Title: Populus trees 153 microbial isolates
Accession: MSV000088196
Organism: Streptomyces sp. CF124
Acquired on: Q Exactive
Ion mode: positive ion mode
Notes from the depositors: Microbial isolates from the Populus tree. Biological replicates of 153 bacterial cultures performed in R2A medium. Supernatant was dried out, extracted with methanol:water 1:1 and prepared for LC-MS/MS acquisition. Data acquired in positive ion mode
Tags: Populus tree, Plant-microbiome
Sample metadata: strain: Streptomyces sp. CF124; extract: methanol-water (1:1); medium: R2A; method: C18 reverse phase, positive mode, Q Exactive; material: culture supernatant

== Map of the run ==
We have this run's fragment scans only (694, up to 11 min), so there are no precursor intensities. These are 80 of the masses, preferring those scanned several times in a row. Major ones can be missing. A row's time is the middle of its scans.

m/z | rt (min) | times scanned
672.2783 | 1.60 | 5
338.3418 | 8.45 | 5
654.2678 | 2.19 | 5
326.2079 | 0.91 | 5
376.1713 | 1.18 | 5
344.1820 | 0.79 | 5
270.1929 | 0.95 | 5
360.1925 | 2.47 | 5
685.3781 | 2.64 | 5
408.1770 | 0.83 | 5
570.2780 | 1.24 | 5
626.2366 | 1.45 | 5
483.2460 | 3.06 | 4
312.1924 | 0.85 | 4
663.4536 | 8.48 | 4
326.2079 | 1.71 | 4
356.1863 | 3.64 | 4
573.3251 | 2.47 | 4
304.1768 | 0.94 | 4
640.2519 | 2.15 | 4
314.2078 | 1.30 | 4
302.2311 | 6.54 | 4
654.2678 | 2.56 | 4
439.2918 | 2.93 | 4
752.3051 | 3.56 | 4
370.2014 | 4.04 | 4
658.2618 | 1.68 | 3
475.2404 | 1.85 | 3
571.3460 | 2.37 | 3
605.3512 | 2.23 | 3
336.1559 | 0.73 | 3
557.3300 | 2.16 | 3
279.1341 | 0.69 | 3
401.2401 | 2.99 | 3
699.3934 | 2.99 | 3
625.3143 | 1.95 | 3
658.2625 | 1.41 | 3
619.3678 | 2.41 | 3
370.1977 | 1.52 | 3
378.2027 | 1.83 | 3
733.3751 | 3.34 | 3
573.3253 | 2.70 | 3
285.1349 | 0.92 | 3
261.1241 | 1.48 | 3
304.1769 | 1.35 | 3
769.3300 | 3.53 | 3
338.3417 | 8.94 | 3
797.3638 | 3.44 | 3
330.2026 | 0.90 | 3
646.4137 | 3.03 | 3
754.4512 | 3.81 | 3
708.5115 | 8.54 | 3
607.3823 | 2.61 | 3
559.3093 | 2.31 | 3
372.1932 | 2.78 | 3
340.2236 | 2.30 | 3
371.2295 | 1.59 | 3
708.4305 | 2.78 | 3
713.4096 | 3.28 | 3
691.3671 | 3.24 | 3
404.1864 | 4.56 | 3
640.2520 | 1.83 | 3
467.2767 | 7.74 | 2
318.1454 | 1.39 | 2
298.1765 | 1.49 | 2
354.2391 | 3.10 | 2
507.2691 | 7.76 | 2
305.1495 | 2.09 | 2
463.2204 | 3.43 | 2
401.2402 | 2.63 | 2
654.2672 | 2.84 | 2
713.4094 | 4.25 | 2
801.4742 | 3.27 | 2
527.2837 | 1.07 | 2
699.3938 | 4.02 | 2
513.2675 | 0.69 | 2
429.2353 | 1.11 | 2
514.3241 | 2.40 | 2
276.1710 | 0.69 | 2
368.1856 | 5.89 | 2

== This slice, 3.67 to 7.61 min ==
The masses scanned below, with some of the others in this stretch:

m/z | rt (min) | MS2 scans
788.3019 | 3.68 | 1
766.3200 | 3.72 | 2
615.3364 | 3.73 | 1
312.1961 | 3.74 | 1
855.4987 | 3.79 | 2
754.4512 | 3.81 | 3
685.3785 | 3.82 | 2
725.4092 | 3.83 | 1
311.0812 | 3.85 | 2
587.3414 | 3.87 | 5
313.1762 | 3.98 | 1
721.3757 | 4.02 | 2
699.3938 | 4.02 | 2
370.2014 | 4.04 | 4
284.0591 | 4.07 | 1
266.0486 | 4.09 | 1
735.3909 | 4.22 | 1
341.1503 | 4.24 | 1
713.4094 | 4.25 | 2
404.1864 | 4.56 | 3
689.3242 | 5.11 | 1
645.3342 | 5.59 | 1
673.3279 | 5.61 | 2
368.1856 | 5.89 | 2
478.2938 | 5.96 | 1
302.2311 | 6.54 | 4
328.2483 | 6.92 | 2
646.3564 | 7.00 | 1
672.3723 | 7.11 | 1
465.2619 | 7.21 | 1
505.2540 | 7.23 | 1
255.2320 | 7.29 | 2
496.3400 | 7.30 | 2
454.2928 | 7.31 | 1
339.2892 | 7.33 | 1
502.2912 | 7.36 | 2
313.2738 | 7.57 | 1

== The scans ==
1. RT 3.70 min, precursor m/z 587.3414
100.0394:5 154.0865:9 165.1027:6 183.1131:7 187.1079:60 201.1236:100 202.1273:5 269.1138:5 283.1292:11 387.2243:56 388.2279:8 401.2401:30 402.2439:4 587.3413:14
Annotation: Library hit: desmethylenylnocardamine; C26H46N6O9; [M+H]+; O=C1CCC(=O)N(O)CCCCCNC(=O)CCC(=O)N(O)CCCCNC(=O)CCC(=O)N(O)CCCCCN1.
Fragment ions:
100.0394 C4H6NO2+
154.0865 C8H12NO2+
165.1027 C9H13N2O+
183.1131 C9H15N2O2+
187.1079 C8H15N2O3+
269.1138 C12H17N2O5+
283.1292 C13H19N2O5+
387.2243 C17H31N4O6+
401.2401 C18H33N4O6+
587.3413 precursor

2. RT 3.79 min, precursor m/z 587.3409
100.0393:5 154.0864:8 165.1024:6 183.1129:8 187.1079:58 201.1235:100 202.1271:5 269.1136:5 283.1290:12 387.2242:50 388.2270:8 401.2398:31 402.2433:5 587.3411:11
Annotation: Putatively desmethylenylnocardamine (C26H46N6O9, [M+H]+): O=C1CCC(=O)N(O)CCCCCNC(=O)CCC(=O)N(O)CCCCNC(=O)CCC(=O)N(O)CCCCCN1.
Fragment ions:
100.0393 C4H6NO2+
154.0864 C8H12NO2+
165.1024 C9H13N2O+
183.1129 C9H15N2O2+
187.1079 C8H15N2O3+
269.1136 C12H17N2O5+
283.1290 C13H19N2O5+
387.2242 C17H31N4O6+
401.2398 C18H33N4O6+
587.3411 precursor

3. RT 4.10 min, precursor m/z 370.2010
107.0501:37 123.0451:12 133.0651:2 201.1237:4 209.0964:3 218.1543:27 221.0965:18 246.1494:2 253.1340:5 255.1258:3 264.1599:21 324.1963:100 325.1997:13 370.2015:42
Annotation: The ion is C22H28NO4+.
Fragment ions:
107.0501 C7H7O+
123.0451 C7H7O2+
218.1543 C14H20NO+
221.0965 C16H13O+
264.1599 C15H22NO3+
324.1963 C21H26NO2+
370.2015 precursor

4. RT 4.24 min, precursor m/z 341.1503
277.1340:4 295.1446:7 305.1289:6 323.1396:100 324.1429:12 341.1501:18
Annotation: C19H21N2O4+; most likely C19H20N2O4 as [M+H]+. No structure assigned.
Fragment ions:
295.1446 C18H19N2O2+
305.1289 C19H17N2O2+
323.1396 C19H19N2O3+
341.1501 precursor
Ranked candidates for C19H20N2O4 [M+H]+:
Nonocarboline C, CC(C)(O)CCCC(=O)c1nc(C(=O)O)cc2c1[nH]c1ccccc12, p=0.07
Nonocarboline D, CC(O)CCCCC(=O)c1nc(C(=O)O)cc2c1[nH]c1ccccc12, p=0.07
none of these, p=0.86

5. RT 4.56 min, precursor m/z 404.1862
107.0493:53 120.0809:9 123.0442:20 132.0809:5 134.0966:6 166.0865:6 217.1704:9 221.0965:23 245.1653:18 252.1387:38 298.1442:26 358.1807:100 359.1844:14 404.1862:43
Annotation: C25H26NO4+; most likely C25H25NO4 as [M+H]+. No structure assigned.
Fragment ions:
107.0493 C7H7O+
120.0809 C8H10N+
123.0442 C7H7O2+
132.0809 C9H10N+
134.0966 C9H12N+
166.0865 C9H12NO2+
221.0965 C16H13O+
252.1387 C17H18NO+
298.1442 C18H20NO3+
358.1807 C24H24NO2+
404.1862 precursor

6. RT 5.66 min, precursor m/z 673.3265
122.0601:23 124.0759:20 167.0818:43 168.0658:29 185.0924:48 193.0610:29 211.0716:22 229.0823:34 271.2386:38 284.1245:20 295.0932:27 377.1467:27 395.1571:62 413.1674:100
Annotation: Small ions: 168.0658 C8H10NO3+, 167.0818 C8H11N2O2+, 124.0759 C7H10NO+, 122.0601 C7H8NO+.

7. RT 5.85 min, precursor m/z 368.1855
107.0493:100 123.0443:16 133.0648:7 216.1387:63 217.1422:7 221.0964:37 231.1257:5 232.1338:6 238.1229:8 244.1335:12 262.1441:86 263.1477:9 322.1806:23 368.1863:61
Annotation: The ion is C22H26NO4+.
Fragment ions:
107.0493 C7H7O+
123.0443 C7H7O2+
133.0648 C9H9O+
216.1387 C14H18NO+
221.0964 C16H13O+
232.1338 C14H18NO2+
238.1229 C16H16NO+
244.1335 C15H18NO2+
262.1441 C15H20NO3+
322.1806 C21H24NO2+
368.1863 precursor

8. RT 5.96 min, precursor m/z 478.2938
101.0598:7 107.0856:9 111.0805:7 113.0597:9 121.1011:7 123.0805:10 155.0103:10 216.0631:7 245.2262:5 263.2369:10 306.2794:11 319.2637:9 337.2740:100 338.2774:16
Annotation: lysophosphatidylethanolamine; LPE 18:2; C23H44NO7P; [M+H]+.
Fragment ions:
101.0598 C5H9O2+
107.0856 C8H11+
111.0805 C7H11O+
113.0597 C6H9O2+
121.1011 C9H13+
123.0805 C8H11O+
155.0103 C3H8O5P+
216.0631 C5H15NO6P+
245.2262 C18H29+
263.2369 C18H31O+
306.2794 C20H36NO+
319.2637 C21H35O2+
337.2740 C21H37O3+

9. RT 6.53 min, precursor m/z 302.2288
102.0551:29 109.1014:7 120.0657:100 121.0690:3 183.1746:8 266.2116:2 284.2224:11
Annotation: Small ions: 102.0551 C4H8NO2+.

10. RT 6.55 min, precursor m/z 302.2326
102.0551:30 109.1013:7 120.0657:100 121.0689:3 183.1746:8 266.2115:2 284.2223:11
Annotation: C16H32NO4+; most likely C16H31NO4 as [M+H]+. No structure assigned. Likely class: Carboxylic acids and derivatives.
Fragment ions:
102.0551 C4H8NO2+
109.1013 C8H13+
120.0657 C4H10NO3+
183.1746 C12H23O+
284.2223 C16H30NO3+
Ranked candidates for C16H31NO4 [M+H]+:
Thr-C12:0, CCCCCCCCCCCC(=O)NC(C(=O)O)C(C)O, p=0.21
none of these, p=0.79

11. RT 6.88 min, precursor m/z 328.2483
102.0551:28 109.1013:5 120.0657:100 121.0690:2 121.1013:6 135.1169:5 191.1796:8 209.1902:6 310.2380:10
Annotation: Probably FA 14:1 amide of threonine, C18H33NO4, as [M+H]+.
Fragment ions:
102.0551 C4H8NO2+
109.1013 C8H13+
120.0657 C4H10NO3+
121.1013 C9H13+
135.1169 C10H15+
191.1796 C14H23+
209.1902 C14H25O+
310.2380 C18H32NO3+

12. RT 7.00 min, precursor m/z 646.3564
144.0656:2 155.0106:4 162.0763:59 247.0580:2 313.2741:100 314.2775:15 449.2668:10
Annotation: Tentative composition C28H57NO13P+. Another ion of the same compound would help confirm this.
Fragment ions:
162.0763 C6H12NO4+
313.2741 C19H37O3+
449.2668 C22H42O7P+

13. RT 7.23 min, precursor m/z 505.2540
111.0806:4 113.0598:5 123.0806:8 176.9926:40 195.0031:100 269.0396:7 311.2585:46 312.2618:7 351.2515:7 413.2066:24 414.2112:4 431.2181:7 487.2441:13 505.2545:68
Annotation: [M+Na]+ of LPG 16:1, C22H43O9P.
Fragment ions:
111.0806 C7H11O+
113.0598 C6H9O2+
123.0806 C8H11O+
176.9926 C3H7NaO5P+
195.0031 C3H9NaO6P+
311.2585 C19H35O3+
351.2515 C19H36NaO4+
413.2066 C19H35NaO6P+
431.2181 C19H37NaO7P+
487.2441 C22H41NaO8P+
505.2545 precursor

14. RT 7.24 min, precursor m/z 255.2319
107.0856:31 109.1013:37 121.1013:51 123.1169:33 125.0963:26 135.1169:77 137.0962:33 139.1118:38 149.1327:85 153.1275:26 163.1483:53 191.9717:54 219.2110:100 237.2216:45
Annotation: The ion is C16H31O2+.
Fragment ions:
107.0856 C8H11+
109.1013 C8H13+
121.1013 C9H13+
123.1169 C9H15+
125.0963 C8H13O+
135.1169 C10H15+
137.0962 C9H13O+
139.1118 C9H15O+
153.1275 C10H17O+
219.2110 C16H27+
237.2216 C16H29O+

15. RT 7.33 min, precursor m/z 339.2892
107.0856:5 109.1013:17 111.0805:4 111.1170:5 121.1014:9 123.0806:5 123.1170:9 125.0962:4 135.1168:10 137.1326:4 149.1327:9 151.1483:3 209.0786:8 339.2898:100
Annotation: Tentatively the lipid MG 18:1 (C21H40O4, [M+H-H2O]+).
Fragment ions:
107.0856 C8H11+
109.1013 C8H13+
111.0805 C7H11O+
111.1170 C8H15+
121.1014 C9H13+
123.0806 C8H11O+
123.1170 C9H15+
125.0962 C8H13O+
135.1168 C10H15+
137.1326 C10H17+
149.1327 C11H17+
151.1483 C11H19+
339.2898 precursor

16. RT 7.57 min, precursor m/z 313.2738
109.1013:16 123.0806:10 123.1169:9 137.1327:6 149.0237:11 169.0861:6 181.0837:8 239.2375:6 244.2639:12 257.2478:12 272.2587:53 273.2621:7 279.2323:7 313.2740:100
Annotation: Tentative composition C19H37O3+.

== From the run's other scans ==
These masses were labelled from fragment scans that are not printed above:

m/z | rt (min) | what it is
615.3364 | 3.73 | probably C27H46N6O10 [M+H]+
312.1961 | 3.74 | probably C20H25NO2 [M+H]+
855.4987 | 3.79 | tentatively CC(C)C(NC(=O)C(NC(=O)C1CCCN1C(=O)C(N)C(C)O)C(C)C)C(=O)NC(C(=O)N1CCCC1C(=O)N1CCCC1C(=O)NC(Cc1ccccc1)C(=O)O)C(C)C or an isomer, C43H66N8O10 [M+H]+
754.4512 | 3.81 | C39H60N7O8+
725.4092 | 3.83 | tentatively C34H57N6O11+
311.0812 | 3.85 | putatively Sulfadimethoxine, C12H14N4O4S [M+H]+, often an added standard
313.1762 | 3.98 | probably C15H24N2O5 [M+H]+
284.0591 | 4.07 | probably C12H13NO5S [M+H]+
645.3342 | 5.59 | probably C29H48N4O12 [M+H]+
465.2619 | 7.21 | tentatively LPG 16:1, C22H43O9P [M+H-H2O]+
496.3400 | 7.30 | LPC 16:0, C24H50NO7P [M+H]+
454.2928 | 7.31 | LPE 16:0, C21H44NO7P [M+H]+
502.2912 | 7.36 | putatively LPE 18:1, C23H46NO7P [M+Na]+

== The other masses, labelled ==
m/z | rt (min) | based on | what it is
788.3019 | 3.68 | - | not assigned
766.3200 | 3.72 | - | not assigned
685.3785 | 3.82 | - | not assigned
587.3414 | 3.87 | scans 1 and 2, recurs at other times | putatively desmethylenylnocardamine, C26H46N6O9 [M+H]+ (perhaps background, or a peak's tail)
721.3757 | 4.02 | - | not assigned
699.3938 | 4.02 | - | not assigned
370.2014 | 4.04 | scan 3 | C22H28NO4+
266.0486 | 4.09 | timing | probably [M+H-H2O]+ of the molecule that gives 284.0591 (C12H13NO5S)
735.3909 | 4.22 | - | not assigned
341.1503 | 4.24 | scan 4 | probably C19H20N2O4 [M+H]+
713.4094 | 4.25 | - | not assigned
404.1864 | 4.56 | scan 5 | probably C25H25NO4 [M+H]+
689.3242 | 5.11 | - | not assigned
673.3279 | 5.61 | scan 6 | not assigned
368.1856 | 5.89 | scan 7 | C22H26NO4+
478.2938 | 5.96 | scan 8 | LPE 18:2, C23H44NO7P [M+H]+
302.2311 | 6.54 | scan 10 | probably C16H31NO4 [M+H]+
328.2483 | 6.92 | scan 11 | likely FA 14:1 amide of threonine, C18H33NO4 [M+H]+
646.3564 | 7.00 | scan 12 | tentatively C28H57NO13P+
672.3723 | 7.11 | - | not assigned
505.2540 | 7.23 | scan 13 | LPG 16:1, C22H43O9P [M+Na]+
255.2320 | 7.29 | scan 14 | C16H31O2+
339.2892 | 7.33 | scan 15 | tentatively MG 18:1, C21H40O4 [M+H-H2O]+
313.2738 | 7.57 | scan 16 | tentatively C19H37O3+

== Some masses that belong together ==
- At 4.07 min, 2 masses probably come from one molecule, C12H13NO5S: 284.0591 [M+H]+ and 266.0486 [M+H-H2O]+.